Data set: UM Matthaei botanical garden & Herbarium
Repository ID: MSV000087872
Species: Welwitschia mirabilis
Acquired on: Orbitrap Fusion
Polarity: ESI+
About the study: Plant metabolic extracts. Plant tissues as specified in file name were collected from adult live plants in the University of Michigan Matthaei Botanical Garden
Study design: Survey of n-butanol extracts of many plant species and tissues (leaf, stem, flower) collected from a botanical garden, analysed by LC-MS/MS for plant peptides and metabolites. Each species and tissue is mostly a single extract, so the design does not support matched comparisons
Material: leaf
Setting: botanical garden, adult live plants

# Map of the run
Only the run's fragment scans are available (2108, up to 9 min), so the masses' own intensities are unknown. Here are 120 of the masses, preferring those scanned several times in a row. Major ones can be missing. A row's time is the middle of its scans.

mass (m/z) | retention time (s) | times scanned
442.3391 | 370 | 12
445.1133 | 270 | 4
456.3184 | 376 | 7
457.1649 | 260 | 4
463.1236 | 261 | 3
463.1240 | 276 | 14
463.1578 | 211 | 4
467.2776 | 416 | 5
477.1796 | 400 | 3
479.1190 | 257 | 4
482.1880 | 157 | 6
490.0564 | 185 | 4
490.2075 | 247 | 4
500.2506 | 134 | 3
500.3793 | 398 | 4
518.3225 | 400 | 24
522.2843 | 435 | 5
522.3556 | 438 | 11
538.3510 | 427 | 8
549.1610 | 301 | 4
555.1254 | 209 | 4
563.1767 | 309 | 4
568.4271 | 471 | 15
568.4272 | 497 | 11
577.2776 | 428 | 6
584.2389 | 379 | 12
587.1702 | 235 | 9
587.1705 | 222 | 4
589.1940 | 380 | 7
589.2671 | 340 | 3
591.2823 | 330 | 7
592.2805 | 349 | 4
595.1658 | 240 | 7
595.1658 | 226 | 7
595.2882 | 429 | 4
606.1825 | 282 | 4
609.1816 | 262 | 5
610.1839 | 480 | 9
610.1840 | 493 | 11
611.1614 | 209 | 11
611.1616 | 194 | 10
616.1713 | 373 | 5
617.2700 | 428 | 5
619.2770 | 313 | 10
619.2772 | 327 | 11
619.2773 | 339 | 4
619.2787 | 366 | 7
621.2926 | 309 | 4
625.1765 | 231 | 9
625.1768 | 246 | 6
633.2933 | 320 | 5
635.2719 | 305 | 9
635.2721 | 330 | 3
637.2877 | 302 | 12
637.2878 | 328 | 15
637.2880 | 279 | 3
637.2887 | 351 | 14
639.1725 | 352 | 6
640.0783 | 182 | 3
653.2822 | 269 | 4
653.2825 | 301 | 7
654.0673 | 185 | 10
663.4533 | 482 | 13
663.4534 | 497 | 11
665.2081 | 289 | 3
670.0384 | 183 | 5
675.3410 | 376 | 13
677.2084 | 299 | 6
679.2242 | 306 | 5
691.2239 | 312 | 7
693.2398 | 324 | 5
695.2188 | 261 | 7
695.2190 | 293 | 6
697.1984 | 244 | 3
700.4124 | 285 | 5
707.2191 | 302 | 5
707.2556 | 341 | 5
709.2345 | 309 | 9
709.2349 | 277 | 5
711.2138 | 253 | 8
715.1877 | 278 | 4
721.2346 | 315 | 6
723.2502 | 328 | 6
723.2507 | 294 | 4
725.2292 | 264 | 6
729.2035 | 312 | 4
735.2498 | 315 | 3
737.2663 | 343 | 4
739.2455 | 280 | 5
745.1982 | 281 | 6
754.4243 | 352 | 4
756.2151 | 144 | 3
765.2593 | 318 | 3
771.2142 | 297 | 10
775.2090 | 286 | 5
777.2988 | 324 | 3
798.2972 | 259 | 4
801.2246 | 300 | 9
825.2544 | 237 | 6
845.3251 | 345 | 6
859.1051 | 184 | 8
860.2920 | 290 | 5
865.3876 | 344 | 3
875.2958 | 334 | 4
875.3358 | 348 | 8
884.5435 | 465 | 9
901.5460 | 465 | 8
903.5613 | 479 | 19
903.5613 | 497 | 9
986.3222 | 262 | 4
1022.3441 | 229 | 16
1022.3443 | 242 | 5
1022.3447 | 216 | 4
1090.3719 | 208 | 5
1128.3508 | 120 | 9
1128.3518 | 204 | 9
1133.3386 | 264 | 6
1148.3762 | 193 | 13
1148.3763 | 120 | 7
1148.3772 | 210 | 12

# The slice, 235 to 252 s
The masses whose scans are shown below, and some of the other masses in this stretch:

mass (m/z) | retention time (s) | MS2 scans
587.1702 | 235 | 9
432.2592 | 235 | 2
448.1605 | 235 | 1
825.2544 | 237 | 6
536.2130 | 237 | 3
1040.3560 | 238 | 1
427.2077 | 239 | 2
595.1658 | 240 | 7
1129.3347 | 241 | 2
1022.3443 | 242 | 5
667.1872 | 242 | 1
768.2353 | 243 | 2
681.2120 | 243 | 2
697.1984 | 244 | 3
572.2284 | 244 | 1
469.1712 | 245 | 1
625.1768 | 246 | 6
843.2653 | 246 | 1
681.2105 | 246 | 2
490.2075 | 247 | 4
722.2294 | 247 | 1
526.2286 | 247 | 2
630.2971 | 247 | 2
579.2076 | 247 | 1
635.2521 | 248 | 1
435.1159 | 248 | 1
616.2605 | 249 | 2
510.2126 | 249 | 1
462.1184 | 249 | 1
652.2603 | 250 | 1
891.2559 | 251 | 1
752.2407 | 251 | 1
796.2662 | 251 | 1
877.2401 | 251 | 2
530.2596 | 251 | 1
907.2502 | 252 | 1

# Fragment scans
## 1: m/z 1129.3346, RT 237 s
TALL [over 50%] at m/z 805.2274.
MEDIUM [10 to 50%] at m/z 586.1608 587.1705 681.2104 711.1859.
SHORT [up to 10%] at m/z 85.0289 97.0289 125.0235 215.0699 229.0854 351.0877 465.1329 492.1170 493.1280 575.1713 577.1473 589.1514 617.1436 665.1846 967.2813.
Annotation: Mass differences fit C12H20O10 to 805.2274. Low-mass fragments fit 125.0235 C6H5O3+. No formula scored well. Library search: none.

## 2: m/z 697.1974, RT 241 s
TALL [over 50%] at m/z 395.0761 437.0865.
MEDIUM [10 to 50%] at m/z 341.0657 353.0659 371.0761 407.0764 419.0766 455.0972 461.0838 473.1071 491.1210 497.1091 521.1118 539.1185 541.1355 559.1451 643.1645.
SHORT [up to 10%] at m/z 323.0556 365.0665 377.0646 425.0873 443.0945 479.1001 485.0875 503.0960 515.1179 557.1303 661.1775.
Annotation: Ion formula probably C29H38NaO18+. A better scan would help confirm this.
Annotated peaks:
- m/z 323.0556 C18H11O6+
- m/z 341.0657 C18H13O7+
- m/z 353.0659 C19H13O7+
- m/z 365.0665 C20H13O7+
- m/z 395.0761 C19H16NaO8+
- m/z 443.0945 C20H20NaO10+
- m/z 455.0972 C21H20NaO10+
- m/z 473.1071 C21H22NaO11+
- m/z 479.1001 C16H24NaO15+
- m/z 497.1091 C16H26NaO16+
- m/z 515.1179 C23H24NaO12+ (C6H14O6 lost)
- m/z 539.1185 C27H23O12+

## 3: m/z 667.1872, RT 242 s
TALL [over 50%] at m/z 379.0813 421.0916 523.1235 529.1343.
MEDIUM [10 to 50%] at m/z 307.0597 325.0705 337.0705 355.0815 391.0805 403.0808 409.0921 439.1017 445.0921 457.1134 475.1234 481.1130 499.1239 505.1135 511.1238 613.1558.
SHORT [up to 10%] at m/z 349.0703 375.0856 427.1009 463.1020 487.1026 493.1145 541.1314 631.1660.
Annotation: C30H35O17+; most likely C30H34O17 as [M+H]+. No structure assigned. Class: Flavonoids.
Annotated peaks:
- m/z 307.0597 C18H11O5+
- m/z 325.0705 C18H13O6+
- m/z 337.0705 C19H13O6+
- m/z 349.0703 C20H13O6+
- m/z 355.0815 C19H15O7+
- m/z 379.0813 C21H15O7+
- m/z 409.0921 C22H17O8+
- m/z 427.1009 C22H19O9+
- m/z 439.1017 C23H19O9+
- m/z 457.1134 C23H21O10+
- m/z 475.1234 C23H23O11+ (C7H12O6 lost)
- m/z 487.1026 C27H19O9+
- m/z 499.1239 C25H23O11+ (C5H12O6 lost)
- m/z 505.1135 C27H21O10+
- m/z 523.1235 C27H23O11+
- m/z 529.1343 C26H25O12+ (C4H10O5 lost)
- m/z 613.1558 C30H29O14+ (3 H2O lost)
- m/z 631.1660 C30H31O15+ (2 H2O lost)
Structure candidates for C30H34O17 [M+H]+, most likely first:
- 7% O=c1c(C2OCC(O)C(O)C2O)c(-c2ccc(O)cc2)oc2c(C3OCC(O)C(O)C3O)c(O)c(C3OCC(O)C(O)C3O)c(O)c12
- 3% O=c1cc(-c2ccc(O)cc2)oc2c(C3OCC(O)C(O)C3O)c(O)c(C3OC(CO)C(O)C3OC3OCC(O)C(O)C3O)c(O)c12 (in silico)
- 90% something else

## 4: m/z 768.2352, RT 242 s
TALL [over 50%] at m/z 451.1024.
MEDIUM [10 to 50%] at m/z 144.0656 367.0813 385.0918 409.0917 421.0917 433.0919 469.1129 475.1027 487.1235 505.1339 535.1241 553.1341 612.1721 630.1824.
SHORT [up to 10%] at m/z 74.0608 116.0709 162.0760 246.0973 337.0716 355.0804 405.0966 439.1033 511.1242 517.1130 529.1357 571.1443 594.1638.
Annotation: C34H42NO19+; most likely C34H41NO19 as [M+H]+. No structure assigned.
Annotated peaks:
- m/z 74.0608 C3H8NO+
- m/z 116.0709 C5H10NO2+
- m/z 144.0656 C6H10NO3+
- m/z 162.0760 C6H12NO4+
- m/z 246.0973 C10H16NO6+
- m/z 337.0716 C19H13O6+
- m/z 355.0804 C19H15O7+
- m/z 367.0813 C20H15O7+
- m/z 385.0918 C20H17O8+
- m/z 405.0966 C23H17O7+
- m/z 409.0917 C22H17O8+
- m/z 421.0917 C23H17O8+
- m/z 439.1033 C23H19O9+
- m/z 451.1024 C24H19O9+
- m/z 469.1129 C24H21O10+
- m/z 487.1235 C24H23O11+
- m/z 505.1339 C24H25O12+
- m/z 511.1242 C26H23O11+
- m/z 529.1357 C26H25O12+
- m/z 571.1443 C28H27O13+ (C6H15NO6 lost)
- m/z 612.1721 C27H32O16+•
- m/z 630.1824 C30H32NO14+ (C4H10O5 lost)
Structure candidates for C34H41NO19 [M+H]+, most likely first:
- 10% COc1cc(-c2cc(=O)c3c(O)c(C4OC(CO)C(O)C(O)C4O)c(O)c(C4OC(COC(=O)CC(C)(O)CC(N)=O)C(O)C(O)C4O)c3o2)ccc1O (in silico)
- 90% something else

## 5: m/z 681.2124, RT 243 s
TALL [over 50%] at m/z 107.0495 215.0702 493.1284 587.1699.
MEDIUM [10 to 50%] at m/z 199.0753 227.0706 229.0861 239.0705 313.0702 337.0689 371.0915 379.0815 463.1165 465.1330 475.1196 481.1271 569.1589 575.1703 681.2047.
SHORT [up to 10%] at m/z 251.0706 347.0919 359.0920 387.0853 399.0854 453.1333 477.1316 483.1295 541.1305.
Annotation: [M+H]+ of C42H32O9; a weak lead is Carasiphenol C, Oc1ccc(C2Oc3cc(O)c4c(c3C2c2cc(O)cc(O)c2)C2C(c3ccc(O)cc3)c3c(O)cc(O)cc3C2C4c2ccc(O)cc2)cc1 or something close to it.
Annotated peaks:
- m/z 107.0495 C7H7O+
- m/z 199.0753 C13H11O2+
- m/z 215.0702 C13H11O3+
- m/z 227.0706 C14H11O3+
- m/z 229.0861 C14H13O3+
- m/z 239.0705 C15H11O3+
- m/z 251.0706 C16H11O3+
- m/z 313.0702 C17H13O6+
- m/z 347.0919 C21H15O5+
- m/z 359.0920 C22H15O5+
- m/z 371.0915 C23H15O5+
- m/z 379.0815 C21H15O7+
- m/z 387.0853 C23H15O6+
- m/z 399.0854 C24H15O6+
- m/z 453.1333 C28H21O6+
- m/z 463.1165 C29H19O6+
- m/z 465.1330 C29H21O6+
- m/z 475.1196 C30H19O6+
- m/z 477.1316 C30H21O6+
- m/z 481.1271 C29H21O7+
- m/z 493.1284 C30H21O7+ (C12H12O2 lost)
- m/z 541.1305 C34H21O7+ (C8H12O2 lost)
- m/z 569.1589 C36H25O7+ (C6H8O2 lost)
- m/z 575.1703 C35H27O8+ (C7H6O lost)
- m/z 587.1699 C36H27O8+ (C6H6O lost)
- m/z 681.2047 C42H33O9+ (precursor)

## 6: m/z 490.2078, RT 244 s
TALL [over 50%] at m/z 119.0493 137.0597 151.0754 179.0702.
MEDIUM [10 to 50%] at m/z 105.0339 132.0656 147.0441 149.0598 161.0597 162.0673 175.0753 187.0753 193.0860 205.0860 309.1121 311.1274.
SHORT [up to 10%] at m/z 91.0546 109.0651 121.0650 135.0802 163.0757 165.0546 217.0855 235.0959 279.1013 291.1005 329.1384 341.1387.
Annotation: Candidate ion formulas, none certain: C25H32NO9+, score 0.80. Top candidate: [M+NH4]+ of C25H28O9. Under C25H32NO9+: peaks explained: 341.1387 C20H21O5+, 329.1384 C19H21O5+, 311.1274 C19H19O4+, 309.1121 C19H17O4+, 279.1013 C18H15O3+, 235.0959 C13H15O4+, 217.0855 C13H13O3+, 205.0860 C12H13O3+, 193.0860 C11H13O3+, 187.0753 C12H11O2+, 179.0702 C10H11O3+, 175.0753 C11H11O2+, 165.0546 C9H9O3+, 163.0757 C10H11O2+, 161.0597 C10H9O2+, 151.0754 C9H11O2+, 149.0598 C9H9O2+, 147.0441 C9H7O2+, 137.0597 C8H9O2+, 135.0802 C9H11O+, 121.0650 C8H9O+, 119.0493 C8H7O+, 105.0339 C7H5O+, 91.0546 C7H7+. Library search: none.

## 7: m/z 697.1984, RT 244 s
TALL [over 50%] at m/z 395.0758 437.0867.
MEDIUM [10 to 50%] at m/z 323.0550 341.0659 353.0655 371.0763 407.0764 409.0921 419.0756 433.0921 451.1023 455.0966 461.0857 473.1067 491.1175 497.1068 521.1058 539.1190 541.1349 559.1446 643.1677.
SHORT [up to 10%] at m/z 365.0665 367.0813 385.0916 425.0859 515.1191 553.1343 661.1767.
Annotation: The ion is C31H37O18+. A better scan would help confirm this.

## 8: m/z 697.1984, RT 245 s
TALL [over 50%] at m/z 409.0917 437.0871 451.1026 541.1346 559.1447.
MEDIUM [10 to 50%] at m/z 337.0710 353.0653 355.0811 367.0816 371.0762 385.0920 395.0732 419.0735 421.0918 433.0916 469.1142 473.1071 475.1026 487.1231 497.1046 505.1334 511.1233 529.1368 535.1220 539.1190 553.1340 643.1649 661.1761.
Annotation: Ion formula probably C31H37O18+.
Annotated peaks:
- m/z 337.0710 C19H13O6+
- m/z 353.0653 C19H13O7+
- m/z 355.0811 C19H15O7+
- m/z 367.0816 C20H15O7+
- m/z 371.0762 C19H15O8+
- m/z 385.0920 C20H17O8+
- m/z 409.0917 C22H17O8+
- m/z 469.1142 C24H21O10+
- m/z 473.1071 C23H21O11+
- m/z 487.1231 C24H23O11+
- m/z 505.1334 C24H25O12+ (C7H12O6 lost)
- m/z 529.1368 C26H25O12+ (C5H12O6 lost)
- m/z 535.1220 C28H23O11+
- m/z 553.1340 C28H25O12+
- m/z 559.1447 C27H27O13+ (C4H10O5 lost)
- m/z 643.1649 C31H31O15+ (3 H2O lost)
- m/z 661.1761 C31H33O16+ (2 H2O lost)
Structure candidates for C31H36O18 [M+H]+, most likely first:
- 8% Isomollupentin 7-O-glucoside-2''-O-xyloside, O=c1cc(-c2ccc(O)cc2)oc2cc(OC3OC(CO)C(O)C(O)C3O)c(C3OCC(O)C(O)C3OC3OCC(O)C(O)C3O)c(O)c12
- 4% Apigenin 6-C-arabinosyl-8-C-glucoside, O=c1cc(-c2ccc(OC3OC(CO)C(O)C3O)cc2)oc2c(C3OC(CO)C(O)C(O)C3O)c(O)c(C3OC(CO)C(O)C3O)c(O)c12
- 3% COc1cc(-c2cc(=O)c3c(O)c(C4OC(CO)C(O)C(O)C4O)c(O)c(C4OC(CO)C(O)C(OC(C)=O)C4O)c3o2)cc(OC)c1O (in silico)
- 85% something else

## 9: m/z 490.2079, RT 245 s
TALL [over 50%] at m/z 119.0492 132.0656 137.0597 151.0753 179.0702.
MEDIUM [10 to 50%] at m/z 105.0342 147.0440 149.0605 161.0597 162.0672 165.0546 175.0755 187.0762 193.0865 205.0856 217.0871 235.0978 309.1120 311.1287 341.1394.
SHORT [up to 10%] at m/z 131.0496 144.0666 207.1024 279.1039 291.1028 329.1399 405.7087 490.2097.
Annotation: Candidate ion formulas, none certain: C25H32NO9+, score 0.80. Top candidate: [M+NH4]+ of C25H28O9. Under C25H32NO9+: fragment formulas: 341.1394 C20H21O5+, 329.1399 C19H21O5+, 311.1287 C19H19O4+, 309.1120 C19H17O4+, 235.0978 C13H15O4+, 217.0871 C13H13O3+, 207.1024 C12H15O3+, 205.0856 C12H13O3+, 193.0865 C11H13O3+, 187.0762 C12H11O2+, 179.0702 C10H11O3+, 175.0755 C11H11O2+, 165.0546 C9H9O3+, 161.0597 C10H9O2+, 151.0753 C9H11O2+, 149.0605 C9H9O2+, 147.0440 C9H7O2+, 137.0597 C8H9O2+, 131.0496 C9H7O+, 119.0492 C8H7O+, 105.0342 C7H5O+. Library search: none.

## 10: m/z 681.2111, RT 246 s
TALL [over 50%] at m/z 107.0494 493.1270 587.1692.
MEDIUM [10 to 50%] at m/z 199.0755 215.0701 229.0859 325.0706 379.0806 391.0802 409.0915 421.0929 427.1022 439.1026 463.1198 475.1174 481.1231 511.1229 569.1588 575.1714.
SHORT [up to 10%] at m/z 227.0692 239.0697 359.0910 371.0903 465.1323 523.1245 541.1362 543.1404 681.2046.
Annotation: [M+H]+ of C42H32O9; a weak lead is Carasiphenol C, Oc1ccc(C2Oc3cc(O)c4c(c3C2c2cc(O)cc(O)c2)C2C(c3ccc(O)cc3)c3c(O)cc(O)cc3C2C4c2ccc(O)cc2)cc1 or something close to it.
Annotated peaks:
- m/z 107.0494 C7H7O+
- m/z 199.0755 C13H11O2+
- m/z 215.0701 C13H11O3+
- m/z 229.0859 C14H13O3+
- m/z 239.0697 C15H11O3+
- m/z 325.0706 C18H13O6+
- m/z 359.0910 C22H15O5+
- m/z 371.0903 C23H15O5+
- m/z 379.0806 C21H15O7+
- m/z 391.0802 C22H15O7+
- m/z 409.0915 C22H17O8+
- m/z 421.0929 C23H17O8+
- m/z 427.1022 C22H19O9+
- m/z 439.1026 C23H19O9+
- m/z 463.1198 C29H19O6+
- m/z 465.1323 C29H21O6+
- m/z 475.1174 C30H19O6+
- m/z 493.1270 C30H21O7+ (C12H12O2 lost)
- m/z 569.1588 C36H25O7+ (C6H8O2 lost)
- m/z 575.1714 C35H27O8+ (C7H6O lost)
- m/z 587.1692 C36H27O8+ (C6H6O lost)
- m/z 681.2046 C42H33O9+ (precursor)

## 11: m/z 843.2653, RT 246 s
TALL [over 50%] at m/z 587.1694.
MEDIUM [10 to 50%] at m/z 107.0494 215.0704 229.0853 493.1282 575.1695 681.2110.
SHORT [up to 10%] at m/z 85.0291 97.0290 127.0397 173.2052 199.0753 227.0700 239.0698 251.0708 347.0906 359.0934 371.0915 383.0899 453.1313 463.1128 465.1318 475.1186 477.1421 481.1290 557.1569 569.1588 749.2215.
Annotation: [M+H]+ of C48H42O14; a weak lead is OCC1OC(Oc2cc(O)c3c(c2)C2C(c4ccc(O)cc4)c4c(O)cc(O)cc4C4c5c(cc(O)cc5C2C3c2ccc(O)cc2)OC4c2ccc(O)cc2)C(O)C(O)C1O or something close to it. Class: 2-arylbenzofuran flavonoids.
Annotated peaks:
- m/z 85.0291 C4H5O2+
- m/z 107.0494 C7H7O+
- m/z 199.0753 C13H11O2+
- m/z 215.0704 C13H11O3+
- m/z 227.0700 C14H11O3+
- m/z 229.0853 C14H13O3+
- m/z 347.0906 C21H15O5+
- m/z 371.0915 C23H15O5+
- m/z 453.1313 C28H21O6+
- m/z 465.1318 C29H21O6+
- m/z 481.1290 C29H21O7+
- m/z 493.1282 C30H21O7+
- m/z 569.1588 C36H25O7+
- m/z 575.1695 C35H27O8+
- m/z 587.1694 C36H27O8+
- m/z 681.2110 C42H33O9+ (C6H10O5 lost)
- m/z 749.2215 C42H37O13+ (C6H6O lost)

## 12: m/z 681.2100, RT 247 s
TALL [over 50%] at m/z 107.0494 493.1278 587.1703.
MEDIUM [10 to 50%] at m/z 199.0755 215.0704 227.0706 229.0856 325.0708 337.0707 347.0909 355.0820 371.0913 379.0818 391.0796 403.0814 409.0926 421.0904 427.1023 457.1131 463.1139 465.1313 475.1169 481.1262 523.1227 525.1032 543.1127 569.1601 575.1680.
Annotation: [M+H]+ of C42H32O9; a weak lead is Carasiphenol C, Oc1ccc(C2Oc3cc(O)c4c(c3C2c2cc(O)cc(O)c2)C2C(c3ccc(O)cc3)c3c(O)cc(O)cc3C2C4c2ccc(O)cc2)cc1 or something close to it.
Annotated peaks:
- m/z 107.0494 C7H7O+
- m/z 199.0755 C13H11O2+
- m/z 215.0704 C13H11O3+
- m/z 227.0706 C14H11O3+
- m/z 229.0856 C14H13O3+
- m/z 325.0708 C18H13O6+
- m/z 337.0707 C19H13O6+
- m/z 347.0909 C21H15O5+
- m/z 355.0820 C19H15O7+
- m/z 371.0913 C23H15O5+
- m/z 379.0818 C21H15O7+
- m/z 391.0796 C22H15O7+
- m/z 403.0814 C23H15O7+
- m/z 409.0926 C22H17O8+
- m/z 421.0904 C23H17O8+
- m/z 427.1023 C22H19O9+
- m/z 465.1313 C29H21O6+
- m/z 475.1169 C30H19O6+
- m/z 481.1262 C29H21O7+
- m/z 493.1278 C30H21O7+ (C12H12O2 lost)
- m/z 569.1601 C36H25O7+ (C6H8O2 lost)
- m/z 575.1680 C35H27O8+ (C7H6O lost)
- m/z 587.1703 C36H27O8+ (C6H6O lost)

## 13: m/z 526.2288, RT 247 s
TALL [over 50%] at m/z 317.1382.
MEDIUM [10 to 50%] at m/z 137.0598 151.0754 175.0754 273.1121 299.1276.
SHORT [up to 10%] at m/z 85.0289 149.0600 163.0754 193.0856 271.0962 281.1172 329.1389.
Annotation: [M+NH4]+ of C25H32O11; a weak lead is 4,7'-Epoxy-3'-methoxy-4',5,9,9'-lignanetetrol 9'-glucoside, COc1cc(C2Oc3c(O)cc(CCCO)cc3C2COC2OC(CO)C(O)C(O)C2O)ccc1O or something close to it. Class: 2-arylbenzofuran flavonoids.
Annotated peaks:
- m/z 137.0598 C8H9O2+
- m/z 151.0754 C9H11O2+
- m/z 175.0754 C11H11O2+
- m/z 271.0962 C16H15O4+
- m/z 273.1121 C16H17O4+
- m/z 299.1276 C18H19O4+
- m/z 317.1382 C18H21O5+
Structure candidates for C25H32O11 [M+NH4]+, most likely first:
- 28% 4,7'-Epoxy-3'-methoxy-4',5,9,9'-lignanetetrol 9'-glucoside, COc1cc(C2Oc3c(O)cc(CCCO)cc3C2COC2OC(CO)C(O)C(O)C2O)ccc1O
- 4% Massonianoside D, COc1cc(C2Oc3c(O)cc(CCCO)cc3C2CO)ccc1OC1OC(CO)C(O)C(O)C1O
- 68% something else

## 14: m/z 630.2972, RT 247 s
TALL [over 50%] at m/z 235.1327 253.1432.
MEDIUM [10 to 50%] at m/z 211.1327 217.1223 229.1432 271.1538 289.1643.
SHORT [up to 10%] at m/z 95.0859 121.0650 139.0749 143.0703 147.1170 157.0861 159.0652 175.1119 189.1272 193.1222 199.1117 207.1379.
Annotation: C26H48NO16+; most likely C26H44O16 as [M+NH4]+. No structure assigned.
Annotated peaks:
- m/z 95.0859 C7H11+
- m/z 121.0650 C8H9O+
- m/z 143.0703 C7H11O3+
- m/z 157.0861 C8H13O3+
- m/z 159.0652 C7H11O4+
- m/z 189.1272 C13H17O+
- m/z 193.1222 C12H17O2+
- m/z 207.1379 C13H19O2+
- m/z 211.1327 C12H19O3+
- m/z 217.1223 C14H17O2+
- m/z 229.1432 C12H21O4+
- m/z 235.1327 C14H19O3+
- m/z 253.1432 C14H21O4+
- m/z 271.1538 C14H23O5+
- m/z 289.1643 C14H25O6+
Structure candidates for C26H44O16 [M+NH4]+, most likely first:
- 17% CC(CC=CCC(C)C(CC(=O)O)OC1OC(CO)C(O)C(O)C1O)C(CC(=O)O)OC1OC(CO)C(O)C(O)C1O
- 83% something else

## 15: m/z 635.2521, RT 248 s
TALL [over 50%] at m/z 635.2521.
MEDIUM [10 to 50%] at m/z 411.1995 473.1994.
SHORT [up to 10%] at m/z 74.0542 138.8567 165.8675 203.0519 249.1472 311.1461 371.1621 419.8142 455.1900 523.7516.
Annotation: Elutes with scan 14, and together they fit one molecule, C26H44O16, as [M+NH4]+ there and [M+Na]+ here. The ion is then C26H44NaO16+.
Annotated peaks:
- m/z 203.0519 C6H12NaO6+
- m/z 249.1472 C13H22NaO3+
- m/z 311.1461 C14H24NaO6+
- m/z 411.1995 C19H32NaO8+
- m/z 455.1900 C20H32NaO10+ (C6H12O6 lost)
- m/z 473.1994 C20H34NaO11+ (C6H10O5 lost)
- m/z 635.2521 C26H44NaO16+ (precursor)
Structure candidates for C26H44O16 [M+Na]+, most likely first:
- 19% CC(CC=CCC(C)C(CC(=O)O)OC1OC(CO)C(O)C(O)C1O)C(CC(=O)O)OC1OC(CO)C(O)C(O)C1O
- 81% something else

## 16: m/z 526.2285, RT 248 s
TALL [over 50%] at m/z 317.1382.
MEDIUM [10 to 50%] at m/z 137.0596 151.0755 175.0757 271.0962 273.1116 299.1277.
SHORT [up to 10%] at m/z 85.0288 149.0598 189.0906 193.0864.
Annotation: [M+NH4]+ of C25H32O11; a weak lead is 4,7'-Epoxy-3'-methoxy-4',5,9,9'-lignanetetrol 9'-glucoside, COc1cc(C2Oc3c(O)cc(CCCO)cc3C2COC2OC(CO)C(O)C(O)C2O)ccc1O or something close to it. Class: 2-arylbenzofuran flavonoids.
Annotated peaks:
- m/z 137.0596 C8H9O2+
- m/z 151.0755 C9H11O2+
- m/z 175.0757 C11H11O2+
- m/z 271.0962 C16H15O4+
- m/z 273.1116 C16H17O4+
- m/z 299.1277 C18H19O4+
- m/z 317.1382 C18H21O5+
Structure candidates for C25H32O11 [M+NH4]+, most likely first:
- 28% 4,7'-Epoxy-3'-methoxy-4',5,9,9'-lignanetetrol 9'-glucoside, COc1cc(C2Oc3c(O)cc(CCCO)cc3C2COC2OC(CO)C(O)C(O)C2O)ccc1O
- 4% Massonianoside D, COc1cc(C2Oc3c(O)cc(CCCO)cc3C2CO)ccc1OC1OC(CO)C(O)C(O)C1O
- 68% something else

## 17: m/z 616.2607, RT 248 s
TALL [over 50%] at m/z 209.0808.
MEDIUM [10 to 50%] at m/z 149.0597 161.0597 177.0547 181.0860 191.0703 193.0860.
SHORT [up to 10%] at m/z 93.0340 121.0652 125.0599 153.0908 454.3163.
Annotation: [M+NH4]+ of C28H38O14; a weak lead is COc1cc(C=CCO)cc(OC)c1OC(CO)C(O)c1cc(OC)c(OC2OC(CO)C(O)C(O)C2O)c(OC)c1 or something close to it. Class: Lignan glycosides.
Annotated peaks:
- m/z 149.0597 C9H9O2+
- m/z 153.0908 C9H13O2+
- m/z 161.0597 C10H9O2+
- m/z 177.0547 C10H9O3+
- m/z 181.0860 C10H13O3+
- m/z 191.0703 C11H11O3+
- m/z 193.0860 C11H13O3+
- m/z 209.0808 C11H13O4+
Structure candidates for C28H38O14 [M+NH4]+, most likely first:
- 11% COc1cc(C=CCO)cc(OC)c1OC(CO)C(O)c1cc(OC)c(OC2OC(CO)C(O)C(O)C2O)c(OC)c1
- 9% COc1cc(C(O)C(COC2OC(CO)C(O)C(O)C2O)Oc2c(OC)cc(C=CCO)cc2OC)cc(OC)c1O
- 4% COc1cc(C(O)C(CO)Oc2c(OC)cc(C=CCOC3OC(CO)C(O)C(O)C3O)cc2OC)cc(OC)c1O
- 3% COc1cc(C(O)C(COC2C(O)OC(CO)C(O)C2O)Oc2c(OC)cc(C=CCO)cc2OC)cc(OC)c1O
- 73% something else

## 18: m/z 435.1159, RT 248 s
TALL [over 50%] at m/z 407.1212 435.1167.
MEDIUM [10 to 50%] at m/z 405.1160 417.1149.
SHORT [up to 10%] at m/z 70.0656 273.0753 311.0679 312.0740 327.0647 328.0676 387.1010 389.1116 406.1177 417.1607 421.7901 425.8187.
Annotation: Mass differences fit CO to 407.1212, CH2O2 to 389.1116. Candidate ion formulas, none certain: C18H19N4O9+, score 0.30; C19H23N4O4S2+, score 0.22. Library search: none.

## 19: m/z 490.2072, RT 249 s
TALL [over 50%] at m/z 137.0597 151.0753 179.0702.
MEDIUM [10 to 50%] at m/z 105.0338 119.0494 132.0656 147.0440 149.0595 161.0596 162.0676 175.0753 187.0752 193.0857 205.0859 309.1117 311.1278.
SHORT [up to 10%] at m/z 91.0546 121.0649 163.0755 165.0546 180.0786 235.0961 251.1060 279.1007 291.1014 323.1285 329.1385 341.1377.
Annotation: Candidate ion formulas, none certain: C25H32NO9+, score 0.74. Top candidate: [M+NH4]+ of C25H28O9. Under C25H32NO9+: assigned product ions: 341.1377 C20H21O5+, 329.1385 C19H21O5+, 323.1285 C20H19O4+, 311.1278 C19H19O4+, 309.1117 C19H17O4+, 279.1007 C18H15O3+, 251.1060 C17H15O2+, 235.0961 C13H15O4+, 205.0859 C12H13O3+, 193.0857 C11H13O3+, 187.0752 C12H11O2+, 179.0702 C10H11O3+, 175.0753 C11H11O2+, 165.0546 C9H9O3+, 163.0755 C10H11O2+, 161.0596 C10H9O2+, 151.0753 C9H11O2+, 149.0595 C9H9O2+, 147.0440 C9H7O2+, 137.0597 C8H9O2+, 121.0649 C8H9O+, 119.0494 C8H7O+, 105.0338 C7H5O+, 91.0546 C7H7+. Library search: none.

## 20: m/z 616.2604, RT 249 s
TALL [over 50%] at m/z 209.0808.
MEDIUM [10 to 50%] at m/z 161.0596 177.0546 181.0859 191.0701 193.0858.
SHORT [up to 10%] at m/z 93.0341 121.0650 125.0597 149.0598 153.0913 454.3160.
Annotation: [M+NH4]+ of C28H38O14; a weak lead is COc1cc(C=CCO)cc(OC)c1OC(CO)C(O)c1cc(OC)c(OC2OC(CO)C(O)C(O)C2O)c(OC)c1 or something close to it. Class: Lignan glycosides.
Annotated peaks:
- m/z 149.0598 C9H9O2+
- m/z 153.0913 C9H13O2+
- m/z 161.0596 C10H9O2+
- m/z 177.0546 C10H9O3+
- m/z 181.0859 C10H13O3+
- m/z 191.0701 C11H11O3+
- m/z 193.0858 C11H13O3+
- m/z 209.0808 C11H13O4+
Structure candidates for C28H38O14 [M+NH4]+, most likely first:
- 11% COc1cc(C=CCO)cc(OC)c1OC(CO)C(O)c1cc(OC)c(OC2OC(CO)C(O)C(O)C2O)c(OC)c1
- 9% COc1cc(C(O)C(COC2OC(CO)C(O)C(O)C2O)Oc2c(OC)cc(C=CCO)cc2OC)cc(OC)c1O
- 4% COc1cc(C(O)C(CO)Oc2c(OC)cc(C=CCOC3OC(CO)C(O)C(O)C3O)cc2OC)cc(OC)c1O
- 3% COc1cc(C(O)C(COC2C(O)OC(CO)C(O)C2O)Oc2c(OC)cc(C=CCO)cc2OC)cc(OC)c1O
- 73% something else

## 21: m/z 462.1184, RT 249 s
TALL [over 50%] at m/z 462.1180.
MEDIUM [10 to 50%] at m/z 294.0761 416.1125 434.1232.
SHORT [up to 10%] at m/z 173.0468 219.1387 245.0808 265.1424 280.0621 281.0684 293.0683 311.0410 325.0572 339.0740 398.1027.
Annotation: Ion formula probably C25H20NO8+.
Annotated peaks:
- m/z 245.0808 C14H13O4+
- m/z 294.0761 C17H12NO4+ (C8H8O4 lost)
- m/z 325.0572 C17H11NO6+•
- m/z 398.1027 C24H16NO5+ (CH2O2 + H2O lost)
- m/z 416.1125 C24H18NO6+ (CH2O2 lost)
- m/z 434.1232 C24H20NO7+ (CO lost)
- m/z 462.1180 C25H20NO8+ (precursor)

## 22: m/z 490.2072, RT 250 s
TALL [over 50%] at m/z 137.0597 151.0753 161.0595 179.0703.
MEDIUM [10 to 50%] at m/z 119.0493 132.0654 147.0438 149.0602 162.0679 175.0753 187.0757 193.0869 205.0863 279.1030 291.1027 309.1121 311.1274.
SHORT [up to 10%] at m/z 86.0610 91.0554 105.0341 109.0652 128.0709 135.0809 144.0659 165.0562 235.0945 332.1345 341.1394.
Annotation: Candidate ion formulas, none certain: C25H32NO9+, score 0.73. Under C25H32NO9+: assigned product ions: 341.1394 C20H21O5+, 332.1345 C14H22NO8+, 311.1274 C19H19O4+, 309.1121 C19H17O4+, 279.1030 C18H15O3+, 205.0863 C12H13O3+, 193.0869 C11H13O3+, 187.0757 C12H11O2+, 179.0703 C10H11O3+, 175.0753 C11H11O2+, 161.0595 C10H9O2+, 151.0753 C9H11O2+, 149.0602 C9H9O2+, 147.0438 C9H7O2+, 137.0597 C8H9O2+, 135.0809 C9H11O+, 119.0493 C8H7O+, 109.0652 C7H9O+, 105.0341 C7H5O+. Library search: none.

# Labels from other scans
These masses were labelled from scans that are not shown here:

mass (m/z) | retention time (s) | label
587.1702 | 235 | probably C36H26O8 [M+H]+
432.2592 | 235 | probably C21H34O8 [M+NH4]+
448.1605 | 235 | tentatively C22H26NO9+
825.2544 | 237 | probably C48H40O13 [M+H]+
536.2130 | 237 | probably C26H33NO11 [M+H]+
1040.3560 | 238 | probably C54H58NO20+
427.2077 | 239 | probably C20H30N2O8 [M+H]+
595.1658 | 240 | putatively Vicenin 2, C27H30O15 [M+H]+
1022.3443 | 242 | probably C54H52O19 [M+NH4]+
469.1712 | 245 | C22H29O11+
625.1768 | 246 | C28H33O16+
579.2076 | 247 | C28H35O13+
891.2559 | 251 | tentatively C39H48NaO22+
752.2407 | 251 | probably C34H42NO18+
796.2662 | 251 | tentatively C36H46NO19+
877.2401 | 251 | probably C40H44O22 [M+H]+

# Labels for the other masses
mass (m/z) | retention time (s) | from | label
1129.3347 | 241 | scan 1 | unknown
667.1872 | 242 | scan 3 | probably C30H34O17 [M+H]+
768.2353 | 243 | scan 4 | probably C34H41NO19 [M+H]+
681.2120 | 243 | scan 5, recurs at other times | tentatively Carasiphenol C or an isomer, C42H32O9 [M+H]+ (perhaps background, or a peak's tail)
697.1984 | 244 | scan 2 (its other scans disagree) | tentatively C29H38NaO18+
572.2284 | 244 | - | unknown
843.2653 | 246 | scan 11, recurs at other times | tentatively OCC1OC(Oc2cc(O)c3c(c2)C2C(c4ccc(O)cc4)c4c(O)cc(O)cc4C4c5c(cc(O)cc5C2C3c2ccc(O)cc2)OC4c2ccc(O)cc2)C(O)C(O)C1O or an isomer, C48H42O14 [M+H]+ (perhaps background, or a peak's tail)
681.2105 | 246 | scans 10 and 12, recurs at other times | tentatively Carasiphenol C or an isomer, C42H32O9 [M+H]+ (perhaps background, or a peak's tail)
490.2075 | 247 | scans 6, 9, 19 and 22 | unknown
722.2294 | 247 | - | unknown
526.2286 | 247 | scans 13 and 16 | tentatively 4,7'-Epoxy-3'-methoxy-4',5,9,9'-lignanetetrol 9'-glucoside or an isomer, C25H32O11 [M+NH4]+
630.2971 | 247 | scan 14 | probably C26H44O16 [M+NH4]+
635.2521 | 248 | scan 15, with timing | probably [M+Na]+ of the molecule that gives 630.2971 (C26H44O16)
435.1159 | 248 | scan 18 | unknown
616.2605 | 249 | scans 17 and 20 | tentatively COc1cc(C=CCO)cc(OC)c1OC(CO)C(O)c1cc(OC)c(OC2OC(CO)C(O)C(O)C2O)c(OC)c1 or an isomer, C28H38O14 [M+NH4]+
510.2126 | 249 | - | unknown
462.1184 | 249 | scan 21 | tentatively C25H20NO8+
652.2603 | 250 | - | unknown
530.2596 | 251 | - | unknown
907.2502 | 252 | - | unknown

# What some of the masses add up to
- At 247 s, 2 masses probably come from one molecule, C26H44O16: 630.2971 [M+NH4]+ and 635.2521 [M+Na]+.